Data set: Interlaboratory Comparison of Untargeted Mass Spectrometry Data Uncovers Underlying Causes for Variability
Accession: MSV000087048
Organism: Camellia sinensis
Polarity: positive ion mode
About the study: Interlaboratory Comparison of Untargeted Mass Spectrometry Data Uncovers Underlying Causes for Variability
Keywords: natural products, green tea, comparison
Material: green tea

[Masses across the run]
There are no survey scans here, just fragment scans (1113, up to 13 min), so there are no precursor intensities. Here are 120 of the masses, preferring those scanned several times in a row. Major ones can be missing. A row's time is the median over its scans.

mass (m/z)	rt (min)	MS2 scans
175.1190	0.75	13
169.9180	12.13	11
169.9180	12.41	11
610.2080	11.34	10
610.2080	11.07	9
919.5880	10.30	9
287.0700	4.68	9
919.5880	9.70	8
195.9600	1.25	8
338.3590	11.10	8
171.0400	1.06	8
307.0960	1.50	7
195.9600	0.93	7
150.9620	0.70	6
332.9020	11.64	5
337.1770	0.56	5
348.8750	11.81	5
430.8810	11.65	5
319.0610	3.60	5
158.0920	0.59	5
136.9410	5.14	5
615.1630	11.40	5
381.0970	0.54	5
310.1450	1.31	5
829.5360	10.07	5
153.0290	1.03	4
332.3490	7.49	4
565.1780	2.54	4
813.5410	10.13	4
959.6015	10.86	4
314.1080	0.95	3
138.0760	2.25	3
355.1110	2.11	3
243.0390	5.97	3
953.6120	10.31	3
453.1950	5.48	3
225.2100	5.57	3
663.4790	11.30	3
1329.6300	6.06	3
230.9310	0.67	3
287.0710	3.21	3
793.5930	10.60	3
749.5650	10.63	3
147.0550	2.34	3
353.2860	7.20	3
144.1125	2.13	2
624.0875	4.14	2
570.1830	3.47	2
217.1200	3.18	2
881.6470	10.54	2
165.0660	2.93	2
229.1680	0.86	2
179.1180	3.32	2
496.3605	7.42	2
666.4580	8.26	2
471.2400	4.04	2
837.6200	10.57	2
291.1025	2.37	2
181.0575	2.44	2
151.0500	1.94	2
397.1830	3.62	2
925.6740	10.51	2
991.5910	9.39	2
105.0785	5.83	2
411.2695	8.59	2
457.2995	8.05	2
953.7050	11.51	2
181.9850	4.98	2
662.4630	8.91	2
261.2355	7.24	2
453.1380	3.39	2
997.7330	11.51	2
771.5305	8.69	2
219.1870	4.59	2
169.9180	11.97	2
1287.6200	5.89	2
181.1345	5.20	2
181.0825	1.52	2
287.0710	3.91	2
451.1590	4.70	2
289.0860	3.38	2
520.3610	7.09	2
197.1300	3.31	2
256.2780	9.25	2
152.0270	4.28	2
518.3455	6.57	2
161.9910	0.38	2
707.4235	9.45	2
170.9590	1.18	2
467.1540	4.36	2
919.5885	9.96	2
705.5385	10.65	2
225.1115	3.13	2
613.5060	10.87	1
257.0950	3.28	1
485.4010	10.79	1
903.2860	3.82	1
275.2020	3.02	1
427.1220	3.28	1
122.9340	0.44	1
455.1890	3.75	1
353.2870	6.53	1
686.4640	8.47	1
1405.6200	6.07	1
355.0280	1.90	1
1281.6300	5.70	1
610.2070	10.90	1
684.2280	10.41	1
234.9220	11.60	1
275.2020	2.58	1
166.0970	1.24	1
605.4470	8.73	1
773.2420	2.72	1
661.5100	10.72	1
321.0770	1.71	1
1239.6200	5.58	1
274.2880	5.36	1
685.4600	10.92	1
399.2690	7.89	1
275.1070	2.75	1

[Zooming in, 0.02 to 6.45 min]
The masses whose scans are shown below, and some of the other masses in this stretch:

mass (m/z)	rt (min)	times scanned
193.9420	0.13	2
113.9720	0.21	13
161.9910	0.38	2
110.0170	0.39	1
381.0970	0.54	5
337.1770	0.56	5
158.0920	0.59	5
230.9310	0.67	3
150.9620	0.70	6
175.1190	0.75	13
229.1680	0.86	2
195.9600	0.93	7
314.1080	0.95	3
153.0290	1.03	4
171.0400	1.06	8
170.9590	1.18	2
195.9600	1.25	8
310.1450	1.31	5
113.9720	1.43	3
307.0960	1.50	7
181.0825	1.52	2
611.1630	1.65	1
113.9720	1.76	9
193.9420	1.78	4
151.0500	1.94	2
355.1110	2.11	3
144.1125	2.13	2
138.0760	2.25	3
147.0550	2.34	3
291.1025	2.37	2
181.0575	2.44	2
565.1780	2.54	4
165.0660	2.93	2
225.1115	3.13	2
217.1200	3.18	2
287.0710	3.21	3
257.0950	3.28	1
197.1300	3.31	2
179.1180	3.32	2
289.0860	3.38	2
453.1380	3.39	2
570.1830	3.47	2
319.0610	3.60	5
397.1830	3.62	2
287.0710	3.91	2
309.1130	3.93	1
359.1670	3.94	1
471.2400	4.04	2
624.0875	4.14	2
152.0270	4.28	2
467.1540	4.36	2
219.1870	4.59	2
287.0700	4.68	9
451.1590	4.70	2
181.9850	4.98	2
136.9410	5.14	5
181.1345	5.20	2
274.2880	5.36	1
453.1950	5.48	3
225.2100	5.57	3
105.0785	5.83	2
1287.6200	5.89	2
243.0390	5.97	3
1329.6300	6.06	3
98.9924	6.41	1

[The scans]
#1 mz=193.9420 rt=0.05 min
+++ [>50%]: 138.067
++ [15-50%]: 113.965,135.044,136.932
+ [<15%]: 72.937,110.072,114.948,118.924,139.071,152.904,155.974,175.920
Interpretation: Reads as inorganic or metal-containing ion. Confidence 0.80.

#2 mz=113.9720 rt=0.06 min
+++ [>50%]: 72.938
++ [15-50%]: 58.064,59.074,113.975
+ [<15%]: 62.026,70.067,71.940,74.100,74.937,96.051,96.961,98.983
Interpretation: Reads as inorganic or metal-containing ion. Confidence 0.80.

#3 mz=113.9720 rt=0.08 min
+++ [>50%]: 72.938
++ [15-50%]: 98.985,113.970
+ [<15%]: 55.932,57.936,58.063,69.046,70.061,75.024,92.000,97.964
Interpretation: Reads as inorganic or metal-containing ion. Confidence 0.80.

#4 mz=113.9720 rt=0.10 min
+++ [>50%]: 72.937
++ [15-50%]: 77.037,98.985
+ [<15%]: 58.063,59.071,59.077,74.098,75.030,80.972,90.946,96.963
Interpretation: Reads as inorganic or metal-containing ion. Confidence 0.80.

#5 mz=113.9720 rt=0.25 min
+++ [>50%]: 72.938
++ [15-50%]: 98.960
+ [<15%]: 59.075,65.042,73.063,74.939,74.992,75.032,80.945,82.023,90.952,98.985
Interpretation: Reads as inorganic or metal-containing ion. Confidence 0.80.

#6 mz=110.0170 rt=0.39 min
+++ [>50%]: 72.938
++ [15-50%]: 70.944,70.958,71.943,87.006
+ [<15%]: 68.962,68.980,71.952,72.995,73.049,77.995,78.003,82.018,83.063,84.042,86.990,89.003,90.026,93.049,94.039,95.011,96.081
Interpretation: Reads as inorganic or metal-containing ion. A better scan would help confirm this. Confidence 0.78.

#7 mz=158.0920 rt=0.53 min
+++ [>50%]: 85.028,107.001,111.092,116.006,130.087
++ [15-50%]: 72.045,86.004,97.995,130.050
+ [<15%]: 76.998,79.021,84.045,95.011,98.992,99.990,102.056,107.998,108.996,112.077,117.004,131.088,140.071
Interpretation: Best ion formula, uncertain: C6H12N3O2+.

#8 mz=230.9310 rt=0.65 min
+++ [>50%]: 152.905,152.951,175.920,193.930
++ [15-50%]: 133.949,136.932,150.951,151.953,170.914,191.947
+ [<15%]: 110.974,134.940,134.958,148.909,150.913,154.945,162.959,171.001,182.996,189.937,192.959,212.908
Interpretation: Reads as inorganic or metal-containing ion. Confidence 0.80.

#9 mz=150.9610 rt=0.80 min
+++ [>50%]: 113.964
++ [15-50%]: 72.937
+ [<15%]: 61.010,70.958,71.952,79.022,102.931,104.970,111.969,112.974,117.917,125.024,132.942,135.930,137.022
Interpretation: Reads as inorganic or metal-containing ion. Confidence 0.80.

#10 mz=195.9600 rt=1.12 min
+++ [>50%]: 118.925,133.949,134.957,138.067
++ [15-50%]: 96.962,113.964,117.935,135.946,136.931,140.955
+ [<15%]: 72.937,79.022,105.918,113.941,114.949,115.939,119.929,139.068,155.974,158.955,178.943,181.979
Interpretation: Reads as inorganic or metal-containing ion. Confidence 0.80.

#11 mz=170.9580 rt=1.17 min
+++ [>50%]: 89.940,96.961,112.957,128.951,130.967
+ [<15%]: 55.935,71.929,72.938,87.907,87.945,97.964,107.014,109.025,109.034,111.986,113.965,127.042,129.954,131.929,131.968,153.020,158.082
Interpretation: Reads as inorganic or metal-containing ion. Confidence 0.80.

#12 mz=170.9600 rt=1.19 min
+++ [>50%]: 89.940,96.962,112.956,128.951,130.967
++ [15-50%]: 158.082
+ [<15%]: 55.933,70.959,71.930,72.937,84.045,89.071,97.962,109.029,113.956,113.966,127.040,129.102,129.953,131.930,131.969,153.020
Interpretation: Reads as inorganic or metal-containing ion. Confidence 0.80.

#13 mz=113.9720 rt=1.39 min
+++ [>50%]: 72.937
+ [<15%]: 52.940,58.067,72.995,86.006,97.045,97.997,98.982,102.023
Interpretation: Reads as inorganic or metal-containing ion. Confidence 0.80.

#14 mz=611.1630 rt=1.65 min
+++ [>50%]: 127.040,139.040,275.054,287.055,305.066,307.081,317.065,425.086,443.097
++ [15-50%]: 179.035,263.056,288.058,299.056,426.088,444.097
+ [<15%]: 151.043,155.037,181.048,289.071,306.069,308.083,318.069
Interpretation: Best ion formula, uncertain: C27H31O16+. A better scan would help confirm this. Confidence 0.88.
Peaks: 127.040 = C6H7O3+; 139.040 = C7H7O3+; 179.035 = C9H7O4+; 181.048 = C9H9O4+; 263.056 = C13H11O6+; 275.054 = C14H11O6+; 287.055 = C15H11O6+; 289.071 = C15H13O6+; 299.056 = C16H11O6+; 305.066 = C15H13O7+; 307.081 = C15H15O7+; 317.065 = C16H13O7+; 443.097 = C22H19O10+ (C5H12O6 lost)

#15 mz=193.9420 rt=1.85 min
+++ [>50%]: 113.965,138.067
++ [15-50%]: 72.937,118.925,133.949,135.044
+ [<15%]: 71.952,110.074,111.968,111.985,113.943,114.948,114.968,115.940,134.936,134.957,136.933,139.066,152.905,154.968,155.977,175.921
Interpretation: Reads as inorganic or metal-containing ion. Confidence 0.80.

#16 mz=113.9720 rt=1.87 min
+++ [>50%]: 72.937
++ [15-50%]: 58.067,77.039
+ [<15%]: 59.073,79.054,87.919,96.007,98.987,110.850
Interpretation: Reads as inorganic or metal-containing ion. A better scan would help confirm this. Confidence 0.78.

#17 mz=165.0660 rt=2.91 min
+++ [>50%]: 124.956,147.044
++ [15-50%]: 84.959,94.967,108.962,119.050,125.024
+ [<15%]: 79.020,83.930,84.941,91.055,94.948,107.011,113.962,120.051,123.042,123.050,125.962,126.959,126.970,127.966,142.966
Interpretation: Reads as inorganic or metal-containing ion. A better scan would help confirm this. Confidence 0.78.

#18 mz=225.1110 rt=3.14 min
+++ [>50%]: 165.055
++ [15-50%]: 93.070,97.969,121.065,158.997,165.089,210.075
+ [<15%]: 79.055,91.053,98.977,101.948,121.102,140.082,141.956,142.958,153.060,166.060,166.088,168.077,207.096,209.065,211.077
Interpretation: Ion C12H17O4+, likely [M+H]+ of C12H16O4; structure open. Confidence 0.89.
Peaks: 79.055 = C6H7+ (C6H10O4 lost); 91.053 = C7H7+ (C5H10O4 lost); 93.070 = C7H9+ (C5H8O4 lost); 121.065 = C8H9O+ (C4H8O3 lost); 121.102 = C9H13+ (C3H4O4 lost); 165.055 = C9H9O3+ (C3H8O lost)

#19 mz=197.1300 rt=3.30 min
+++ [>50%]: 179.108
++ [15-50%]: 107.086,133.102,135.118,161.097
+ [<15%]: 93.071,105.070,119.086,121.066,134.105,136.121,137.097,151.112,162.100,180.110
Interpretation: Best ion formula, uncertain: C10H17N2O2+.

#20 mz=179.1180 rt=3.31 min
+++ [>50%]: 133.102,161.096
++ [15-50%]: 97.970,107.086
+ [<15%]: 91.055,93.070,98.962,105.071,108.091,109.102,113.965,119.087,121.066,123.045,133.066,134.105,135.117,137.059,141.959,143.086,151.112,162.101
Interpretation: Composition C10H15N2O+; not identified further.

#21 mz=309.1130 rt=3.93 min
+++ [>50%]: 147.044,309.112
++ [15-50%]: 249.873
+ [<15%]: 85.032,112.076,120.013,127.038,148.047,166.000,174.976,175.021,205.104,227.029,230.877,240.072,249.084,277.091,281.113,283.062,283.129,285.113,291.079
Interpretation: Best ion formula, uncertain: C19H17O4+. A better scan would help confirm this. Confidence 0.86.
Structure candidates for C19H16O4 [M+H]+, most likely first: Bisdemethoxycurcumin, O=C(C=Cc1ccc(O)cc1)CC(=O)C=Cc1ccc(O)cc1, p=27%; 5-hydroxy-1,7-bis(2-hydroxyphenyl)hepta-1,4,6-trien-3-one, O=C(C=Cc1ccccc1O)C=C(O)C=Cc1ccccc1O, p=4%; something else, p=69%
Peaks: 127.038 = C6H7O3+ (C13H10O lost); 147.044 = C9H7O2+ (C10H10O2 lost); 309.112 = C19H17O4+ precursor

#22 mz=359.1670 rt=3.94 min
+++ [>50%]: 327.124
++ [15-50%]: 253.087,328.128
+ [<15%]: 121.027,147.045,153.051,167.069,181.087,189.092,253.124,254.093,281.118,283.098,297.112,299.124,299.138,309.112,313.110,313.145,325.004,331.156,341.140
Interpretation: Reads as metal adduct ion. Confidence 0.54.

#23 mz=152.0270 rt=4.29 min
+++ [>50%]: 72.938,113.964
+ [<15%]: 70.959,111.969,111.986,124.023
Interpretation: Reads as inorganic or metal-containing ion. Confidence 0.80.

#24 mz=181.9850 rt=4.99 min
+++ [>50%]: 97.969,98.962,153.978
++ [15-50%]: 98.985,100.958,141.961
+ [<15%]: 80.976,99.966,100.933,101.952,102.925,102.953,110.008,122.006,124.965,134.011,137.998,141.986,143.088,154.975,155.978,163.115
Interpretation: Reads as inorganic or metal-containing ion. Confidence 0.80.

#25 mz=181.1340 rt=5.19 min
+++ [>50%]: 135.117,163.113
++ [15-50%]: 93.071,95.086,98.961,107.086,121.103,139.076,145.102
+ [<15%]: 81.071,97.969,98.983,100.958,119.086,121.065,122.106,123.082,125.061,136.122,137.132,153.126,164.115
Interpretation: Best ion formula, uncertain: C10H17N2O+. This ion alone may not settle the call.

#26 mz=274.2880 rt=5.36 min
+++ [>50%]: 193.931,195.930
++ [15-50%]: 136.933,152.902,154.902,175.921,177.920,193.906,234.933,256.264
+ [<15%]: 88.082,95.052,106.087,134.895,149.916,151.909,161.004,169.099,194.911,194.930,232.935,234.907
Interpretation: Reads as inorganic or metal-containing ion. Confidence 0.80.

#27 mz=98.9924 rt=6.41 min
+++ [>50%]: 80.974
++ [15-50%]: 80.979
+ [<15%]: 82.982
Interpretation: Reads as inorganic or metal-containing ion. Confidence 0.65.

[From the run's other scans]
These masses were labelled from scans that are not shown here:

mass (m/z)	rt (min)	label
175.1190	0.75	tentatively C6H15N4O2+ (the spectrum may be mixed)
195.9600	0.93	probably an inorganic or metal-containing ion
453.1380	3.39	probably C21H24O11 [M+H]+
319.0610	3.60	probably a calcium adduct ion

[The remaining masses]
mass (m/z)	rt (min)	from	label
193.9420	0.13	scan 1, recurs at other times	probably an inorganic or metal-containing ion (perhaps background, or a peak's tail)
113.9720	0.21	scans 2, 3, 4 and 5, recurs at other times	probably an inorganic or metal-containing ion (perhaps background, or a peak's tail)
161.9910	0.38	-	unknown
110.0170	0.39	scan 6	probably an inorganic or metal-containing ion
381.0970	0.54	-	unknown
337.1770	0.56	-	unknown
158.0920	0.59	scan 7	tentatively C6H12N3O2+
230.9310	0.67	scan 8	probably an inorganic or metal-containing ion
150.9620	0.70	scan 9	probably an inorganic or metal-containing ion
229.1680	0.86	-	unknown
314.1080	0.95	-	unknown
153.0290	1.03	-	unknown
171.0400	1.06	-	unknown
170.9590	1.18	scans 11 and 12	probably an inorganic or metal-containing ion
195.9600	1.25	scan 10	probably an inorganic or metal-containing ion
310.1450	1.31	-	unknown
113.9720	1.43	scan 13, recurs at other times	probably an inorganic or metal-containing ion (perhaps background, or a peak's tail)
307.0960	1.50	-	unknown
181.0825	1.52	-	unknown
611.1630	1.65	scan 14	tentatively C27H31O16+
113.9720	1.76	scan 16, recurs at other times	probably an inorganic or metal-containing ion (perhaps background, or a peak's tail)
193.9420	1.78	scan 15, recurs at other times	probably an inorganic or metal-containing ion (perhaps background, or a peak's tail)
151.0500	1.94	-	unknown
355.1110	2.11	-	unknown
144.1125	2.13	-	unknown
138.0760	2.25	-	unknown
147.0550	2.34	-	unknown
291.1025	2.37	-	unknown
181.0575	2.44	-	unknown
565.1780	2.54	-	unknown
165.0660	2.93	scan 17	probably an inorganic or metal-containing ion
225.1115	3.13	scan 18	probably C12H16O4 [M+H]+
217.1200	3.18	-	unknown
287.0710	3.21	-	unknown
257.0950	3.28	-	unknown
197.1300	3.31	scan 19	tentatively C10H17N2O2+
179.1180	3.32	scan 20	probably C10H15N2O+
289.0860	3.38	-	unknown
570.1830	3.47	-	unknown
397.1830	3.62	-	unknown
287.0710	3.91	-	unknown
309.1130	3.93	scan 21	tentatively C19H17O4+
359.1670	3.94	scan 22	probably a metal adduct ion
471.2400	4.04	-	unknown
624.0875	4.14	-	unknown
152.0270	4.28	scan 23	probably an inorganic or metal-containing ion
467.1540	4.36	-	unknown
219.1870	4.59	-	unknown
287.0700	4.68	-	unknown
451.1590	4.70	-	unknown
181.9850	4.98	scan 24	probably an inorganic or metal-containing ion
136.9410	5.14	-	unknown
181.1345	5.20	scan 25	tentatively C10H17N2O+
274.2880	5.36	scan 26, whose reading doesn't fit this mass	unknown
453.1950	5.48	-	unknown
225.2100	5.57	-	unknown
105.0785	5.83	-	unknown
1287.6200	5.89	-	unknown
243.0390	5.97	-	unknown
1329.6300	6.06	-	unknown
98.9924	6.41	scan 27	probably an inorganic or metal-containing ion